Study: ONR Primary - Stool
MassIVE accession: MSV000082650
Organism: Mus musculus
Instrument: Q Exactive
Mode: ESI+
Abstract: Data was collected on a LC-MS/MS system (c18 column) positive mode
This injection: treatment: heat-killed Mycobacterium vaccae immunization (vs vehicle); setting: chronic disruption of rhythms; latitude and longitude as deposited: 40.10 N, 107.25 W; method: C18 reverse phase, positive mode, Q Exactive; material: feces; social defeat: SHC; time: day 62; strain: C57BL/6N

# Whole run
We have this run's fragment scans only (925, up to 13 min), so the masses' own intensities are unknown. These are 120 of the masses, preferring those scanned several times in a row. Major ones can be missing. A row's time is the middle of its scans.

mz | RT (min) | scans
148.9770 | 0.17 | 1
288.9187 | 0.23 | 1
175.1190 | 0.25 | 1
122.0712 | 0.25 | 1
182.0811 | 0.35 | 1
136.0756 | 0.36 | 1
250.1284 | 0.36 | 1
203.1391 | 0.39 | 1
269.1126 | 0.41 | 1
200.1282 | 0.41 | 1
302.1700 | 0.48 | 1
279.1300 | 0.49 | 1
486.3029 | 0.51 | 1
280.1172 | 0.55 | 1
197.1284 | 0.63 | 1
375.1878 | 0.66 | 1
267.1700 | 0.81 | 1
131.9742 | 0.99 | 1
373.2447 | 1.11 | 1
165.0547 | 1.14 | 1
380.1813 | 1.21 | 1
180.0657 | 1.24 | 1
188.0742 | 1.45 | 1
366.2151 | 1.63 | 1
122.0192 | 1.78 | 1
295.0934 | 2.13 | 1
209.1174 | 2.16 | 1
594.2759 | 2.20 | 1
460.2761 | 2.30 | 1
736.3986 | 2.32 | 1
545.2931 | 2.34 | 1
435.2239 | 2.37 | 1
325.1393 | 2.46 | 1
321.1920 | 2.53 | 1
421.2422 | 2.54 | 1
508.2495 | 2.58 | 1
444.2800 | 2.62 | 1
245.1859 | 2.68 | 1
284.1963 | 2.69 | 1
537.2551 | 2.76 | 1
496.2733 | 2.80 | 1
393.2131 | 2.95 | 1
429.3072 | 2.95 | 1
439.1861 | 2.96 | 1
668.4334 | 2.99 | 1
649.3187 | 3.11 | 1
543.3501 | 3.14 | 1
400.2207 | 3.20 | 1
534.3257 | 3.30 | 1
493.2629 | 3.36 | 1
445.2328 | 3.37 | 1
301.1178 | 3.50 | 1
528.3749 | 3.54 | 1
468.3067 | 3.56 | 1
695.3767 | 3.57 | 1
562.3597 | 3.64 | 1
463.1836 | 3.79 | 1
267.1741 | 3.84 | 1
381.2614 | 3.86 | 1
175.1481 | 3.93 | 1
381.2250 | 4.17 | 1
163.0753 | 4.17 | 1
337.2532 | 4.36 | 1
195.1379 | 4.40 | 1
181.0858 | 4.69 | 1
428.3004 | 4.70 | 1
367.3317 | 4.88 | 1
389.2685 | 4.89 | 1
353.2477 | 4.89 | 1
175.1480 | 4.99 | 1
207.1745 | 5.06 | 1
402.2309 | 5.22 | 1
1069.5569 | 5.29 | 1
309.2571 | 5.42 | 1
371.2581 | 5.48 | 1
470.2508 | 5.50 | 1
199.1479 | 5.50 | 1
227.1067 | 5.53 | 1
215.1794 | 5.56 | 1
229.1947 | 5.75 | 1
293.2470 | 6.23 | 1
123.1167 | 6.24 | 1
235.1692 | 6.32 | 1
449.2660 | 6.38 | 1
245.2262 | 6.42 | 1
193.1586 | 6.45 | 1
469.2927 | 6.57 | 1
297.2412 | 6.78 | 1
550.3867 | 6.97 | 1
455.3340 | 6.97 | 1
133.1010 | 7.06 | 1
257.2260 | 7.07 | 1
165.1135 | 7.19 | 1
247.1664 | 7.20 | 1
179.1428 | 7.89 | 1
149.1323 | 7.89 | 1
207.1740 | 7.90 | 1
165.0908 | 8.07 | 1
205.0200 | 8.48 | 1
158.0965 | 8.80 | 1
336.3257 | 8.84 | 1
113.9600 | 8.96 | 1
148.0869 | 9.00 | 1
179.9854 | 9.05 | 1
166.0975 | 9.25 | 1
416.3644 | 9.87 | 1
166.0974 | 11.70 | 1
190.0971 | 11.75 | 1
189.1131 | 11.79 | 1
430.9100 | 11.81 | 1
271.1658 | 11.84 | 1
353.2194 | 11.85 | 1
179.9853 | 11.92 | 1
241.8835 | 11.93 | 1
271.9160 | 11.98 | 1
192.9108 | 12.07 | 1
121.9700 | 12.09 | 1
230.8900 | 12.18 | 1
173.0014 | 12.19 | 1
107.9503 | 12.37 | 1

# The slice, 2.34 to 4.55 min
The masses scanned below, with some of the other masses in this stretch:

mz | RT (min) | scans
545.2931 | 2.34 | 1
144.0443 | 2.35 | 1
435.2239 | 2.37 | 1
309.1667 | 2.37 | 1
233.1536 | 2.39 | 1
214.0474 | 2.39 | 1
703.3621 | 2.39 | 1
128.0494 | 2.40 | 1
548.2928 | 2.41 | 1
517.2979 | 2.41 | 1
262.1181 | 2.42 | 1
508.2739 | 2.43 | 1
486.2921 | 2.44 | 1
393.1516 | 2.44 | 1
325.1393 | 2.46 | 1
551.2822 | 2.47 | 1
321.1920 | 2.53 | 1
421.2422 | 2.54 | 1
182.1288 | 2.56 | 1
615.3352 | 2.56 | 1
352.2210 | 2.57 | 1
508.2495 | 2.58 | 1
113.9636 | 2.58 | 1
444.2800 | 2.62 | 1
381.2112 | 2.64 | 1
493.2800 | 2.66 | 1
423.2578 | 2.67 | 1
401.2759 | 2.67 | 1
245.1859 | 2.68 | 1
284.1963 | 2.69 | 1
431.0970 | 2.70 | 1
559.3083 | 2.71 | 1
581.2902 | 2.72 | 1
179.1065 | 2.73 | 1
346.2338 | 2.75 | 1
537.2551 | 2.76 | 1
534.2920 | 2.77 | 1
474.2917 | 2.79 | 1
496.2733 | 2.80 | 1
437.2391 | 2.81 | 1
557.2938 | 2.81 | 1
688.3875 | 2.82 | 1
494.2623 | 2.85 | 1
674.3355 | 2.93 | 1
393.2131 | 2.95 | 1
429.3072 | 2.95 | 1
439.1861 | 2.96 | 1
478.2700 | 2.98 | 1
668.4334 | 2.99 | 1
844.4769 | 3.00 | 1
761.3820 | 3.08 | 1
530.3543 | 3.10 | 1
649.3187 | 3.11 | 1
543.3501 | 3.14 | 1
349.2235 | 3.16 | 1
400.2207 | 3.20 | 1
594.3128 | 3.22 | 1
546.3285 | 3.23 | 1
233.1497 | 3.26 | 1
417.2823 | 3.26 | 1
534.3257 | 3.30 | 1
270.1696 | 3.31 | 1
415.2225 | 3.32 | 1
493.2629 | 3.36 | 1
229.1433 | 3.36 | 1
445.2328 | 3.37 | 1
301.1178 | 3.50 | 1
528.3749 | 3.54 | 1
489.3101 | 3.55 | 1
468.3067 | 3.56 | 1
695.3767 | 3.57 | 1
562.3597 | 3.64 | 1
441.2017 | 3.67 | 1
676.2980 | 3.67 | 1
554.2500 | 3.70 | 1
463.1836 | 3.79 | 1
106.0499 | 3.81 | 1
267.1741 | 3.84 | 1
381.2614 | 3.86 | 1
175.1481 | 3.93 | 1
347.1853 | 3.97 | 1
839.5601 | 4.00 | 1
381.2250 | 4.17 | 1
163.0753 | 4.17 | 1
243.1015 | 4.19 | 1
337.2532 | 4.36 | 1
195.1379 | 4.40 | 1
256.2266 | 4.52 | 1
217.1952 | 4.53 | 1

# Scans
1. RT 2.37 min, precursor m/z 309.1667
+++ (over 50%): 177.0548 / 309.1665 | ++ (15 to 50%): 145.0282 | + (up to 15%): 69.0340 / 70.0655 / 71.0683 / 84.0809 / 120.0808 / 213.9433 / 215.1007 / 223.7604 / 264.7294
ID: Low-mass fragments fit 84.0809 C5H10N+. Formula: undetermined. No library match.

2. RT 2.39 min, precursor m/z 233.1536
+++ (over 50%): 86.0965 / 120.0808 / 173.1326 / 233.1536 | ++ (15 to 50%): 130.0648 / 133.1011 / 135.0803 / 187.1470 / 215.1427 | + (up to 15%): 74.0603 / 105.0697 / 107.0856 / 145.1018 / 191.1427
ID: Losses from the precursor: H2O to 215.1427, C2H2O to 191.1427, C2H4O2 to 173.1326. Low-mass fragments fit 173.1326 C13H17+, 145.1018 C11H13+, 135.0803 C9H11O+, 133.1011 C10H13+, 107.0856 C8H11+, 105.0697 C8H9+, 86.0965 C5H12N+. Formula: undetermined. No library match.

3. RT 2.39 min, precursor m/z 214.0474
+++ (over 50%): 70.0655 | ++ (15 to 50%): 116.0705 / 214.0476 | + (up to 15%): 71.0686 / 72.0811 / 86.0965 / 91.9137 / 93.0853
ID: Best ion formula, uncertain: C10H9NNaO3+. This ion alone may not settle the call.

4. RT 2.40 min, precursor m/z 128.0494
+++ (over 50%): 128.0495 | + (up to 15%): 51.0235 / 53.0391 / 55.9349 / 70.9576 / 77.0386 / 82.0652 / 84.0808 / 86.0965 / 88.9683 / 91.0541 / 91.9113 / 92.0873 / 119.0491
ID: Ion formula C9H6N+; adduct and structure open. This ion alone may not settle the call.

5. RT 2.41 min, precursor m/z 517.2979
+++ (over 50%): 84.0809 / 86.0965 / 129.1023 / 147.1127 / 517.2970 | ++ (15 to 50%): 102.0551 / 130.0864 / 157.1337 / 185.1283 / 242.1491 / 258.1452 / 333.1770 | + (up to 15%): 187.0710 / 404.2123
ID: Low-mass fragments fit 157.1337 C8H17N2O+, 147.1127 C6H15N2O2+, 130.0864 C6H12NO2+, 129.1023 C6H13N2O+, 102.0551 C4H8NO2+, 86.0965 C5H12N+, 84.0809 C5H10N+. Ranked ion formulas (unconfirmed): C22H41N6O8+, score 0.11. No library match.

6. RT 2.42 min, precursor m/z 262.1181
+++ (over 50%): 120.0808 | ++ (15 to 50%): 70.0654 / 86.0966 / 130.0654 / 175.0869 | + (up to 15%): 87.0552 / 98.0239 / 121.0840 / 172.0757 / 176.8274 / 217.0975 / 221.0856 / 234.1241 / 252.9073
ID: C13H16N3O3+; most likely C13H15N3O3 as [M+H]+. No structure assigned. Confidence 0.81.
Ranked candidates:
  2-[(2S,5S)-5-benzyl-3,6-dioxopiperazin-2-yl]acetamide, NC(=O)CC1NC(=O)C(Cc2ccccc2)NC1=O as [M+H]+ (in silico) 0.15
  asparaginyl-phenylalanine, NC(=O)CC(N)C(=O)NC(Cc1ccccc1)C(=O)O as [M+H-H2O]+ 0.08
  something else 0.77
Peak assignments:
  70.0654 = C4H8N+
  86.0966 = C5H12N+
  120.0808 = C8H10N+
  130.0654 = C9H8N+
  172.0757 = C11H10NO+ loss of C2H6N2O2
  175.0869 = C10H11N2O+ loss of C3H5NO2
  217.0975 = C12H13N2O2+ loss of CH3NO
  234.1241 = C12H16N3O2+ loss of CO

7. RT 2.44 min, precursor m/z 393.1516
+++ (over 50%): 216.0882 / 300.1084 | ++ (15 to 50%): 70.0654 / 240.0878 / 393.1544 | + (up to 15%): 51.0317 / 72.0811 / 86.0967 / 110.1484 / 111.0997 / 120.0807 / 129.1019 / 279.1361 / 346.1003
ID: Best ion formula, uncertain: C16H21N6O6+. Confidence 0.61.
Ranked candidates for C16H20N6O6 [M+H]+:
  COC(=O)NC(C(=O)OC)C(O)Cc1c(C)nc2n(C)c3nc[nH]c3c(=O)n12 0.52
  something else 0.48
Peak assignments:
  70.0654 = C4H8N+
  72.0811 = C4H10N+
  86.0967 = C5H12N+
  120.0807 = C8H10N+
  129.1019 = C6H13N2O+
  216.0882 = C10H10N5O+
  240.0878 = C12H10N5O+
  279.1361 = C15H15N6+
  300.1084 = C14H14N5O3+ loss of C2H7NO3
  393.1544 = precursor

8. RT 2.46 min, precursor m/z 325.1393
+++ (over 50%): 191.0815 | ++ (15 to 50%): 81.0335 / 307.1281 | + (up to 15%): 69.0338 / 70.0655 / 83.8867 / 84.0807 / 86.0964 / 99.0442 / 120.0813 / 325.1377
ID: [M+H]+ of C15H20N2O6; best candidate, uncertain: Quinoxalinedione + 2Methyl +, Cc1cc2[nH]c(=O)c(=O)n(CC(O)C(O)C(O)CO)c2cc1C. Confidence 0.66.
Ranked candidates for C15H20N2O6 [M+H]+:
  Quinoxalinedione + 2Methyl +, Cc1cc2[nH]c(=O)c(=O)n(CC(O)C(O)C(O)CO)c2cc1C 0.66
  something else 0.34
Peak assignments:
  69.0338 = C4H5O+
  81.0335 = C5H5O+
  86.0964 = C5H12N+
  99.0442 = C5H7O2+
  120.0813 = C8H10N+
  191.0815 = C10H11N2O2+
  307.1281 = C15H19N2O5+ loss of H2O
  325.1377 = precursor

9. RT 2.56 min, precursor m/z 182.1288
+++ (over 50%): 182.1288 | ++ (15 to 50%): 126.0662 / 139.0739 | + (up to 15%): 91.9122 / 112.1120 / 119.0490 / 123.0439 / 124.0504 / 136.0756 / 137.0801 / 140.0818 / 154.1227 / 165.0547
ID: C9H16N3O+; most likely C9H15N3O as [M+H]+. No structure assigned. Confidence 0.70.
Peak assignments:
  112.1120 = C7H14N+ loss of C2H2N2O
  126.0662 = C5H8N3O+ loss of C4H8
  136.0756 = C8H10NO+ loss of CH6N2
  139.0739 = C6H9N3O+•
  140.0818 = C6H10N3O+ loss of C3H6
  182.1288 = precursor

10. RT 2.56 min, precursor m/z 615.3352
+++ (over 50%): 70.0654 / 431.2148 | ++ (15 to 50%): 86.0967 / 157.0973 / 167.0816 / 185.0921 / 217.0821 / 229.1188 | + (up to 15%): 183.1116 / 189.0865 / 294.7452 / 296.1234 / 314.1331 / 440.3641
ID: C27H47N6O10+; most likely C27H46N6O10 as [M+H]+. No structure assigned. Confidence 0.90. Class: Polypeptides.
Peak assignments:
  70.0654 = C4H8N+
  86.0967 = C5H12N+
  157.0973 = C7H13N2O2+
  167.0816 = C8H11N2O2+
  185.0921 = C8H13N2O3+
  189.0865 = C7H13N2O4+
  217.0821 = C8H13N2O5+
  296.1234 = C13H18N3O5+
  431.2148 = C18H31N4O8+

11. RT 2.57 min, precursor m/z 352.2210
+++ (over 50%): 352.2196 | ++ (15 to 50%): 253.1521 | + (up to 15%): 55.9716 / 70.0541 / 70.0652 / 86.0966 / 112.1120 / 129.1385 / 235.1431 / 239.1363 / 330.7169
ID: Best ion formula, uncertain: C16H31N3NaO4+. Confidence 0.66.
Ranked candidates for C16H31N3O4 [M+Na]+:
  Leu-Val-Val, CC(C)CC(N)C(=O)NC(C(=O)NC(C(=O)O)C(C)C)C(C)C 0.10
  CCC(NC(=O)C(NC(=O)C(N)CC(C)C)C(C)CC)C(=O)O (in silico) 0.04
  CCC(NC(=O)C(N)C(C)CC)C(=O)NC(CC(C)C)C(=O)O (in silico) 0.03
  something else 0.83
Peak assignments:
  70.0652 = C4H8N+
  86.0966 = C5H12N+
  112.1120 = C7H14N+
  129.1385 = C7H17N2+
  239.1363 = C10H20N2NaO3+
  253.1521 = C11H22N2NaO3+ loss of C5H9NO
  352.2196 = precursor

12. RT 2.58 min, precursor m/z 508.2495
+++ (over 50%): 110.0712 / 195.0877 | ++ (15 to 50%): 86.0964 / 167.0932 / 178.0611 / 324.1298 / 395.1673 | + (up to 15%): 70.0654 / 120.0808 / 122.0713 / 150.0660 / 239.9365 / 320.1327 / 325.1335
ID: Low-mass fragments fit 167.0932 C7H11N4O+, 122.0713 C6H8N3+, 120.0808 C8H10N+, 110.0712 C5H8N3+, 86.0964 C5H12N+, 70.0654 C4H8N+. Formula: undetermined. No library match.

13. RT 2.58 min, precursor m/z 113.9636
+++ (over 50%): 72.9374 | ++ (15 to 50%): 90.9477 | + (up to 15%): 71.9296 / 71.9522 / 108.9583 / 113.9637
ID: Probably not a sample metabolite as such: iron adduct ion, FeC2H4NO+. Confidence 0.97.

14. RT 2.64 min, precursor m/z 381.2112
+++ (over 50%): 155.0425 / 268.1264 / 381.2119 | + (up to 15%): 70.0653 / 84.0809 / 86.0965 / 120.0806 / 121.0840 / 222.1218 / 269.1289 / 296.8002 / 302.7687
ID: C16H30N4NaO5+; most likely C16H30N4O5 as [M+Na]+. No structure assigned. Confidence 0.71.
Peak assignments:
  70.0653 = C4H8N+
  120.0806 = C8H10N+
  155.0425 = C4H8N2NaO3+
  222.1218 = C9H17N3NaO2+
  268.1264 = C10H19N3NaO4+
  381.2119 = precursor

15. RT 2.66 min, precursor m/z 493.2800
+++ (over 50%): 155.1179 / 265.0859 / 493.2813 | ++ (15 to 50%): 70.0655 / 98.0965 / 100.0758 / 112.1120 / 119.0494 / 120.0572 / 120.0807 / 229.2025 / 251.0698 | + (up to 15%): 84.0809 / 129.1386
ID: [M+H]+ of C28H36N4O4; a weak lead is O=C1C2c3cc(ccc3OC2c2ccc(O)cc2)C2CC(O)=NCCCN1CCCCNCCCN2 or something close to it. Confidence 0.52.
Ranked candidates for C28H36N4O4 [M+H]+:
  O=C1C2c3cc(ccc3OC2c2ccc(O)cc2)C2CC(O)=NCCCN1CCCCNCCCN2 0.37
  O=C1CC2NCCCCNCCCN(CCCN1)C(=O)C1c3cc2ccc3OC1c1ccc(O)cc1 0.08
  O=C1CC2NCCCNCCCCN(CCCN1)C(=O)C=Cc1ccc(O)c(c1)Oc1ccc2cc1 0.08
  O=C1CC2NCCCNCCCCN(CCCN1)C(=O)C1c3c(cccc32)OC1c1ccc(O)cc1 0.06
  something else 0.41
Peak assignments:
  70.0655 = C4H8N+
  84.0809 = C5H10N+
  98.0965 = C6H12N+
  100.0758 = C5H10NO+
  112.1120 = C7H14N+
  119.0494 = C8H7O+
  120.0572 = C8H8O+•
  120.0807 = C8H10N+
  129.1386 = C7H17N2+
  155.1179 = C8H15N2O+
  229.2025 = C11H25N4O+
  251.0698 = C16H11O3+
  265.0859 = C17H13O3+
  493.2813 = precursor

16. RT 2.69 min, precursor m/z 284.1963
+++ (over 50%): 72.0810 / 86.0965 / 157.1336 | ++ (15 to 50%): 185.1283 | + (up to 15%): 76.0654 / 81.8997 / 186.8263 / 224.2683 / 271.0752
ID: Best ion formula, uncertain: C14H26N3O3+. This ion alone may not settle the call. Confidence 0.84.
Peak assignments:
  72.0810 = C4H10N+
  86.0965 = C5H12N+
  157.1336 = C8H17N2O+
  185.1283 = C9H17N2O2+ loss of C5H9NO

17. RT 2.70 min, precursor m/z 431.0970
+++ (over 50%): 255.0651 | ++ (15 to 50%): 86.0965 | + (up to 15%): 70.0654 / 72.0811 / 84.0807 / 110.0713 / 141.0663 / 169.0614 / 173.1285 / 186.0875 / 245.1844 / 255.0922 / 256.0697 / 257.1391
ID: Losses from the precursor: C6H8O6 to 255.0651. Low-mass fragments fit 173.1285 C8H17N2O2+, 110.0713 C5H8N3+, 86.0965 C5H12N+, 72.0811 C4H10N+. Formula: undetermined. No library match.

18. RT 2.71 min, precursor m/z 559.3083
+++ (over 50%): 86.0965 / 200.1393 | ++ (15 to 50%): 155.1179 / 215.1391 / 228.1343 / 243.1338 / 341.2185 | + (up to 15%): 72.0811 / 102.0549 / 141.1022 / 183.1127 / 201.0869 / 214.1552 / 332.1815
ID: C24H43N6O9+; most likely C24H42N6O9 as [M+H]+. No structure assigned. Confidence 0.90.
Peak assignments:
  72.0811 = C4H10N+
  86.0965 = C5H12N+
  141.1022 = C7H13N2O+
  155.1179 = C8H15N2O+
  183.1127 = C9H15N2O2+
  200.1393 = C9H18N3O2+
  201.0869 = C8H13N2O4+
  215.1391 = C10H19N2O3+
  228.1343 = C10H18N3O3+
  243.1338 = C11H19N2O4+
  332.1815 = C14H26N3O6+

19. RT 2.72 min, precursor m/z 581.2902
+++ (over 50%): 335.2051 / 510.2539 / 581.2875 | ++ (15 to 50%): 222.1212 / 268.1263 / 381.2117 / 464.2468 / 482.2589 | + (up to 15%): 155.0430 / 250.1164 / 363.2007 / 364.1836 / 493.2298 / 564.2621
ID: Elutes with scan 18, and the two masses fit one molecule, C24H42N6O9, as [M+H]+ there and [M+Na]+ here. So this ion is probably C24H42N6NaO9+.
Peak assignments:
  155.0430 = C4H8N2NaO3+
  222.1212 = C9H17N3NaO2+
  250.1164 = C10H17N3NaO3+
  464.2468 = C20H35N5NaO6+
  482.2589 = C20H37N5NaO7+ loss of C4H5NO2
  493.2298 = C23H33N4O8+
  510.2539 = C21H37N5NaO8+ loss of C3H5NO
  564.2621 = C24H39N5NaO9+ loss of NH3
  581.2875 = precursor

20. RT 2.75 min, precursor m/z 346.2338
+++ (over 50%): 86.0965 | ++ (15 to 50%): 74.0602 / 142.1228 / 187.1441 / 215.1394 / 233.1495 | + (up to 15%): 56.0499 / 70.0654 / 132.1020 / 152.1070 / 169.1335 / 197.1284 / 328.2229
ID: C16H32N3O5+; most likely C16H31N3O5 as [M+H]+. No structure assigned. Confidence 0.97. Class: Polypeptides.
Ranked candidates for C16H31N3O5 [M+H]+:
  Thr-Ile-Ile, CCC(C)C(NC(=O)C(NC(=O)C(N)C(C)O)C(C)CC)C(=O)O 0.13
  Thr-Ile-Leu, CCC(C)C(NC(=O)C(N)C(C)O)C(=O)NC(CC(C)C)C(=O)O 0.07
  Thr-Leu-Ile, CCC(C)C(NC(=O)C(CC(C)C)NC(=O)C(N)C(C)O)C(=O)O 0.05
  something else 0.75
Peak assignments:
  74.0602 = C3H8NO+
  86.0965 = C5H12N+
  132.1020 = C6H14NO2+
  142.1228 = C8H16NO+
  152.1070 = C9H14NO+
  187.1441 = C9H19N2O2+
  197.1284 = C10H17N2O2+
  215.1394 = C10H19N2O3+
  233.1495 = C10H21N2O4+

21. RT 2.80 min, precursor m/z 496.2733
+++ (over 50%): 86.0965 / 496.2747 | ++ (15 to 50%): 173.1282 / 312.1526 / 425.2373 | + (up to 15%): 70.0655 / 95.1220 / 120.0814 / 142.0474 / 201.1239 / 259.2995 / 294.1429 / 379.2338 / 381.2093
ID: Best ion formula, uncertain: C21H39N5NaO7+. Confidence 0.76.
Peak assignments:
  70.0655 = C4H8N+
  86.0965 = C5H12N+
  120.0814 = C8H10N+
  142.0474 = C4H9NNaO3+
  173.1282 = C8H17N2O2+
  201.1239 = C9H17N2O3+
  294.1429 = C12H21N3NaO4+
  379.2338 = C19H31N4O4+
  425.2373 = C18H34N4NaO6+ loss of C3H5NO
  496.2747 = precursor

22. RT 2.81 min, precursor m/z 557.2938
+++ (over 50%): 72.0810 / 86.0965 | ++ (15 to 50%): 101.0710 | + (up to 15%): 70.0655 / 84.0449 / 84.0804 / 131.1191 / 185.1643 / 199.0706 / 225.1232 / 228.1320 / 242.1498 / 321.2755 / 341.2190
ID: Low-mass fragments fit 101.0710 C4H9N2O+, 86.0965 C5H12N+, 84.0804 C5H10N+, 84.0449 C4H6NO+, 72.0810 C4H10N+, 70.0655 C4H8N+. Formula: undetermined. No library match.

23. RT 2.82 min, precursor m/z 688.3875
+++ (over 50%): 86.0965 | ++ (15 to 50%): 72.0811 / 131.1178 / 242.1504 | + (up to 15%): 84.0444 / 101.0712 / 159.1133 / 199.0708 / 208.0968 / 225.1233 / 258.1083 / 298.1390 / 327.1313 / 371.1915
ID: C30H54N7O11+; most likely C30H53N7O11 as [M+H]+. No structure assigned. Confidence 0.75.
Peak assignments:
  72.0811 = C4H10N+
  84.0444 = C4H6NO+
  86.0965 = C5H12N+
  131.1178 = C6H15N2O+
  159.1133 = C7H15N2O2+
  199.0708 = C8H11N2O4+
  225.1233 = C11H17N2O3+
  242.1504 = C11H20N3O3+
  258.1083 = C10H16N3O5+
  298.1390 = C13H20N3O5+

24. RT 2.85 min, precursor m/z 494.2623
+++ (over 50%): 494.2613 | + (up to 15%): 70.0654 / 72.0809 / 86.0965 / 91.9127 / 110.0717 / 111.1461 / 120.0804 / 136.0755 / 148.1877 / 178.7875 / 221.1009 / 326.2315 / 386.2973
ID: Low-mass fragments fit 136.0755 C8H10NO+, 120.0804 C8H10N+, 110.0717 C5H8N3+, 86.0965 C5H12N+, 72.0809 C4H10N+, 70.0654 C4H8N+. Ranked ion formulas (unconfirmed): C26H37N3NaO5+, score 0.10. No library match.

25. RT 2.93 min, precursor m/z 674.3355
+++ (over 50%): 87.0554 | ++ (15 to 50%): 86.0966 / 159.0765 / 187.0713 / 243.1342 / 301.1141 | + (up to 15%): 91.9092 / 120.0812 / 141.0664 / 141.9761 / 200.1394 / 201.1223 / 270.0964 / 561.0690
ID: Low-mass fragments fit 159.0765 C6H11N2O3+, 141.0664 C6H9N2O2+, 120.0812 C8H10N+, 87.0554 C3H7N2O+, 86.0966 C5H12N+. Formula: undetermined. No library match.

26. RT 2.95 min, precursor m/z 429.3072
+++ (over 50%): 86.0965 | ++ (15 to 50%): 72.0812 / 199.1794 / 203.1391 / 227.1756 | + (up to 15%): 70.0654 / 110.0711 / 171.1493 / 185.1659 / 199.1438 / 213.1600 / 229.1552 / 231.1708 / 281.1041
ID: C21H41N4O5+; most likely C21H40N4O5 as [M+H]+. No structure assigned. Confidence 0.86.
Peak assignments:
  70.0654 = C4H8N+
  72.0812 = C4H10N+
  86.0965 = C5H12N+
  171.1493 = C9H19N2O+
  199.1438 = C10H19N2O2+
  203.1391 = C9H19N2O3+
  213.1600 = C11H21N2O2+
  227.1756 = C12H23N2O2+
  229.1552 = C11H21N2O3+
  231.1708 = C11H23N2O3+

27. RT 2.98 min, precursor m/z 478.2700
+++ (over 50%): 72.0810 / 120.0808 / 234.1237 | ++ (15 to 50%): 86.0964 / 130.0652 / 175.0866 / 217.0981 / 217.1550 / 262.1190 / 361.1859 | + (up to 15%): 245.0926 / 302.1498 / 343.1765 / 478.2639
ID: Low-mass fragments fit 130.0652 C9H8N+, 120.0808 C8H10N+, 86.0964 C5H12N+, 72.0810 C4H10N+. Formula: undetermined. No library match.

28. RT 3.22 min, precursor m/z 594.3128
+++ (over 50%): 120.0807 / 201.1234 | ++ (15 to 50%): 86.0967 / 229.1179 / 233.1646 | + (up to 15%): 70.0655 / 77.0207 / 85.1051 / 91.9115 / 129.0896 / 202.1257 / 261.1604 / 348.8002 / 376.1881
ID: [M+H]+ of C28H43N5O9; a weak lead is CC(C)CC(NC(=O)C(NC(=O)C(N)CCC(=O)O)C(C)C)C(=O)NC(Cc1ccccc1)C(=O)NC(CO)C(=O)O or something close to it. Confidence 0.53.
Peak assignments:
  70.0655 = C4H8N+
  86.0967 = C5H12N+
  120.0807 = C8H10N+
  201.1234 = C9H17N2O3+
  229.1179 = C10H17N2O4+
  233.1646 = C14H21N2O+
  261.1604 = C15H21N2O2+

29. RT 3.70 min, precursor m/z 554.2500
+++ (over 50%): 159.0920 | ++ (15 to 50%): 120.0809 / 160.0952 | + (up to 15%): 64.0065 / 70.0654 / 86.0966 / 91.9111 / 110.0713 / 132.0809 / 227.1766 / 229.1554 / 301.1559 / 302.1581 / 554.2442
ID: Low-mass fragments fit 159.0920 C10H11N2+, 132.0809 C9H10N+, 120.0809 C8H10N+, 110.0713 C5H8N3+, 86.0966 C5H12N+, 70.0654 C4H8N+. Formula: undetermined. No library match.

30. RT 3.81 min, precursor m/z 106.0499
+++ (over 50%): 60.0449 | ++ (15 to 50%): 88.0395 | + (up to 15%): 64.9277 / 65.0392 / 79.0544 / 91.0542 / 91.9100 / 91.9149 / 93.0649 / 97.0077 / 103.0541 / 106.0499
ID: Likely SERINE, NC(CO)C(=O)O (C3H7NO3, [M+H]+). Confidence 0.86.
Ranked candidates for C3H7NO3 [M+H]+:
  SERINE, NC(CO)C(=O)O 0.86
  something else 0.14
Peak assignments:
  60.0449 = C2H6NO+ loss of CH2O2
  88.0395 = C3H6NO2+ loss of H2O
  106.0499 = precursor

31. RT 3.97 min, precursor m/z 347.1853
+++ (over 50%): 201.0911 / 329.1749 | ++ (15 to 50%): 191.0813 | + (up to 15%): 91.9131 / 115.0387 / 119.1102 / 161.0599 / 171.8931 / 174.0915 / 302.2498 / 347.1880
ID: Ion formula C20H27O5+; adduct and structure open. A better scan would help confirm this. Confidence 0.97.
Peak assignments:
  115.0387 = C5H7O3+
  161.0599 = C10H9O2+
  201.0911 = C13H13O2+
  329.1749 = C20H25O4+ loss of H2O
  347.1880 = precursor

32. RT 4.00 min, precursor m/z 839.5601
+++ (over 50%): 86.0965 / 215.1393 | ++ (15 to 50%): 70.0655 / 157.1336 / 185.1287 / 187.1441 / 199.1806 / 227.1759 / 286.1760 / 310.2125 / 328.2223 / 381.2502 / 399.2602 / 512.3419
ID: Best ion formula, uncertain: C41H75N8O10+. Confidence 0.52.
Peak assignments:
  70.0655 = C4H8N+
  86.0965 = C5H12N+
  157.1336 = C8H17N2O+
  185.1287 = C9H17N2O2+
  187.1441 = C9H19N2O2+
  199.1806 = C11H23N2O+
  215.1393 = C10H19N2O3+
  227.1759 = C12H23N2O2+
  286.1760 = C13H24N3O4+
  310.2125 = C16H28N3O3+
  328.2223 = C16H30N3O4+

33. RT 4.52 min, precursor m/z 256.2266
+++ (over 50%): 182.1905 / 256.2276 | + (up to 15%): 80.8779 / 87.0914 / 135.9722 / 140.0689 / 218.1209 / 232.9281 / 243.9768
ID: Best ion formula, uncertain: C15H30NO2+. Confidence 0.84.
Peak assignments:
  182.1905 = C12H24N+ loss of C3H6O2
  256.2276 = precursor

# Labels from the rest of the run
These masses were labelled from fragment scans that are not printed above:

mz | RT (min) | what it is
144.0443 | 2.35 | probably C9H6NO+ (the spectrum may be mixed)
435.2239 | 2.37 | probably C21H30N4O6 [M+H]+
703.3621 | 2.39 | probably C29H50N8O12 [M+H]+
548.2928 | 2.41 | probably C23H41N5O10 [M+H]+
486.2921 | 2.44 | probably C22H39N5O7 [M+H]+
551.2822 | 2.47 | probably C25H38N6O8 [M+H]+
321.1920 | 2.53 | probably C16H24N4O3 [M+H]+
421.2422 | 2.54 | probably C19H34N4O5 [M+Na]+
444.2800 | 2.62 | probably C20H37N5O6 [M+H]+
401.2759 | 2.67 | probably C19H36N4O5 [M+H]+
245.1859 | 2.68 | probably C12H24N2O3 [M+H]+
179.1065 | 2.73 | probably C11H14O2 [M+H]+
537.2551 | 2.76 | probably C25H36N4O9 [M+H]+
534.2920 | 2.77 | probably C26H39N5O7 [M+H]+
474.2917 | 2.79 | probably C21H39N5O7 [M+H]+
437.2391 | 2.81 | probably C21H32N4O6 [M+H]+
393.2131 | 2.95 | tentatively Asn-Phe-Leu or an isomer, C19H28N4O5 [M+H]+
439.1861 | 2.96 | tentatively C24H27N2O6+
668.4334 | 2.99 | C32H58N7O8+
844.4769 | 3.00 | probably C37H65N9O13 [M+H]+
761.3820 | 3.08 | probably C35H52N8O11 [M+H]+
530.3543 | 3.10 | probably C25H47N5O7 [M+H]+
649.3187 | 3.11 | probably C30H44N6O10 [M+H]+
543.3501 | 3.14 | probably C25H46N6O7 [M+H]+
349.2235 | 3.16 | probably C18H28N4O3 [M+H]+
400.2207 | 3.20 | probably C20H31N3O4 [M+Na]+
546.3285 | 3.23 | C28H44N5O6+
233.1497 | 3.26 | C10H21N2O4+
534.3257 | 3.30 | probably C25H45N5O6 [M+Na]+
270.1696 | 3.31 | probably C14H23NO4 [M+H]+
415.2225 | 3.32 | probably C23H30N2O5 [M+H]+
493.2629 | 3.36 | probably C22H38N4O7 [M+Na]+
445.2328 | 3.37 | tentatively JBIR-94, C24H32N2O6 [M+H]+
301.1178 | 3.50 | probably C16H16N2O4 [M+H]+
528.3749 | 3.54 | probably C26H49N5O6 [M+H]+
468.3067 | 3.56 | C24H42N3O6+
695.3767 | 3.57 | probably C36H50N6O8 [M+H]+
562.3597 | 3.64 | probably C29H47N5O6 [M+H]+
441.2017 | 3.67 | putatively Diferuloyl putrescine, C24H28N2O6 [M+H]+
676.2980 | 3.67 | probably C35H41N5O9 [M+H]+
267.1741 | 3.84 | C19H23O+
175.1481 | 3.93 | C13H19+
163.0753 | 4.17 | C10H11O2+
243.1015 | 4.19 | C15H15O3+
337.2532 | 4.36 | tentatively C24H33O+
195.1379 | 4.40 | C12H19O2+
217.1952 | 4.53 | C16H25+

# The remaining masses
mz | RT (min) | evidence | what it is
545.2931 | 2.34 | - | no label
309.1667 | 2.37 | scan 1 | no label
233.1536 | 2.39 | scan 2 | no label
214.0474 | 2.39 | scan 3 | tentatively C10H9NNaO3+
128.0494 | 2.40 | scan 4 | probably C9H6N+
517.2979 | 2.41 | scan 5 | no label
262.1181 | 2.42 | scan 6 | probably C13H15N3O3 [M+H]+
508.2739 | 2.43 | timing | probably [M+Na]+ of the molecule that gives 486.2921 (C22H39N5O7)
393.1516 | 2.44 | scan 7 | tentatively C16H21N6O6+
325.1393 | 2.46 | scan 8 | tentatively Quinoxalinedione + 2Methyl +, C15H20N2O6 [M+H]+
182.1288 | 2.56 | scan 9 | probably C9H15N3O [M+H]+
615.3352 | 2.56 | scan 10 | probably C27H46N6O10 [M+H]+
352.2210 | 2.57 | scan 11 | tentatively C16H31N3NaO4+
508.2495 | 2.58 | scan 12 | no label
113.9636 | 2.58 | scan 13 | probably an iron adduct ion
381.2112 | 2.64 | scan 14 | probably C16H30N4O5 [M+Na]+
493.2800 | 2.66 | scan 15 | tentatively O=C1C2c3cc(ccc3OC2c2ccc(O)cc2)C2CC(O)=NCCCN1CCCCNCCCN2 or an isomer, C28H36N4O4 [M+H]+
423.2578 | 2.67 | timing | probably [M+Na]+ of the molecule that gives 401.2759 (C19H36N4O5)
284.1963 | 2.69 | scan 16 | tentatively C14H26N3O3+
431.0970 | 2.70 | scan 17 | no label
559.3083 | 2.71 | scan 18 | probably C24H42N6O9 [M+H]+
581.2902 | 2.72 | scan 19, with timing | probably [M+Na]+ of the molecule that gives 559.3083 (C24H42N6O9)
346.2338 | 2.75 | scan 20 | probably C16H31N3O5 [M+H]+
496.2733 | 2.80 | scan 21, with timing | probably [M+Na]+ of the molecule that gives 474.2917 (C21H39N5O7)
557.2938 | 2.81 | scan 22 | no label
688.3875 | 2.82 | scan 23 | probably C30H53N7O11 [M+H]+
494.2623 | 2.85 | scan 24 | no label
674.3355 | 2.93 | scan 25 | no label
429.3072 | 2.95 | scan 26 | probably C21H40N4O5 [M+H]+
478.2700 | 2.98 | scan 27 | no label
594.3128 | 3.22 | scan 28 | tentatively CC(C)CC(NC(=O)C(NC(=O)C(N)CCC(=O)O)C(C)C)C(=O)NC(Cc1ccccc1)C(=O)NC(CO)C(=O)O or an isomer, C28H43N5O9 [M+H]+
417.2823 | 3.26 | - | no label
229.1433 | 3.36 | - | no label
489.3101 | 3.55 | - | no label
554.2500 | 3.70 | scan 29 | no label
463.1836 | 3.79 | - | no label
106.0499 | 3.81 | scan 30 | likely SERINE, C3H7NO3 [M+H]+
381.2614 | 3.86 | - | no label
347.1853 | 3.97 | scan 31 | probably C20H27O5+
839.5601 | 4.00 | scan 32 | tentatively C41H75N8O10+
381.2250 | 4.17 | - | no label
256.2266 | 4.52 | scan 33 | tentatively C15H30NO2+

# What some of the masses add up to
- At 2.44 min, 2 masses probably come from one molecule, C22H39N5O7: 486.2921 [M+H]+ and 508.2739 [M+Na]+.
- At 2.67 min, 2 masses probably come from one molecule, C19H36N4O5: 401.2759 [M+H]+ and 423.2578 [M+Na]+.
- At 2.71 min, 2 masses probably come from one molecule, C24H42N6O9: 559.3083 [M+H]+ and 581.2902 [M+Na]+.
- At 2.79 min, 2 masses probably come from one molecule, C21H39N5O7: 474.2917 [M+H]+ and 496.2733 [M+Na]+.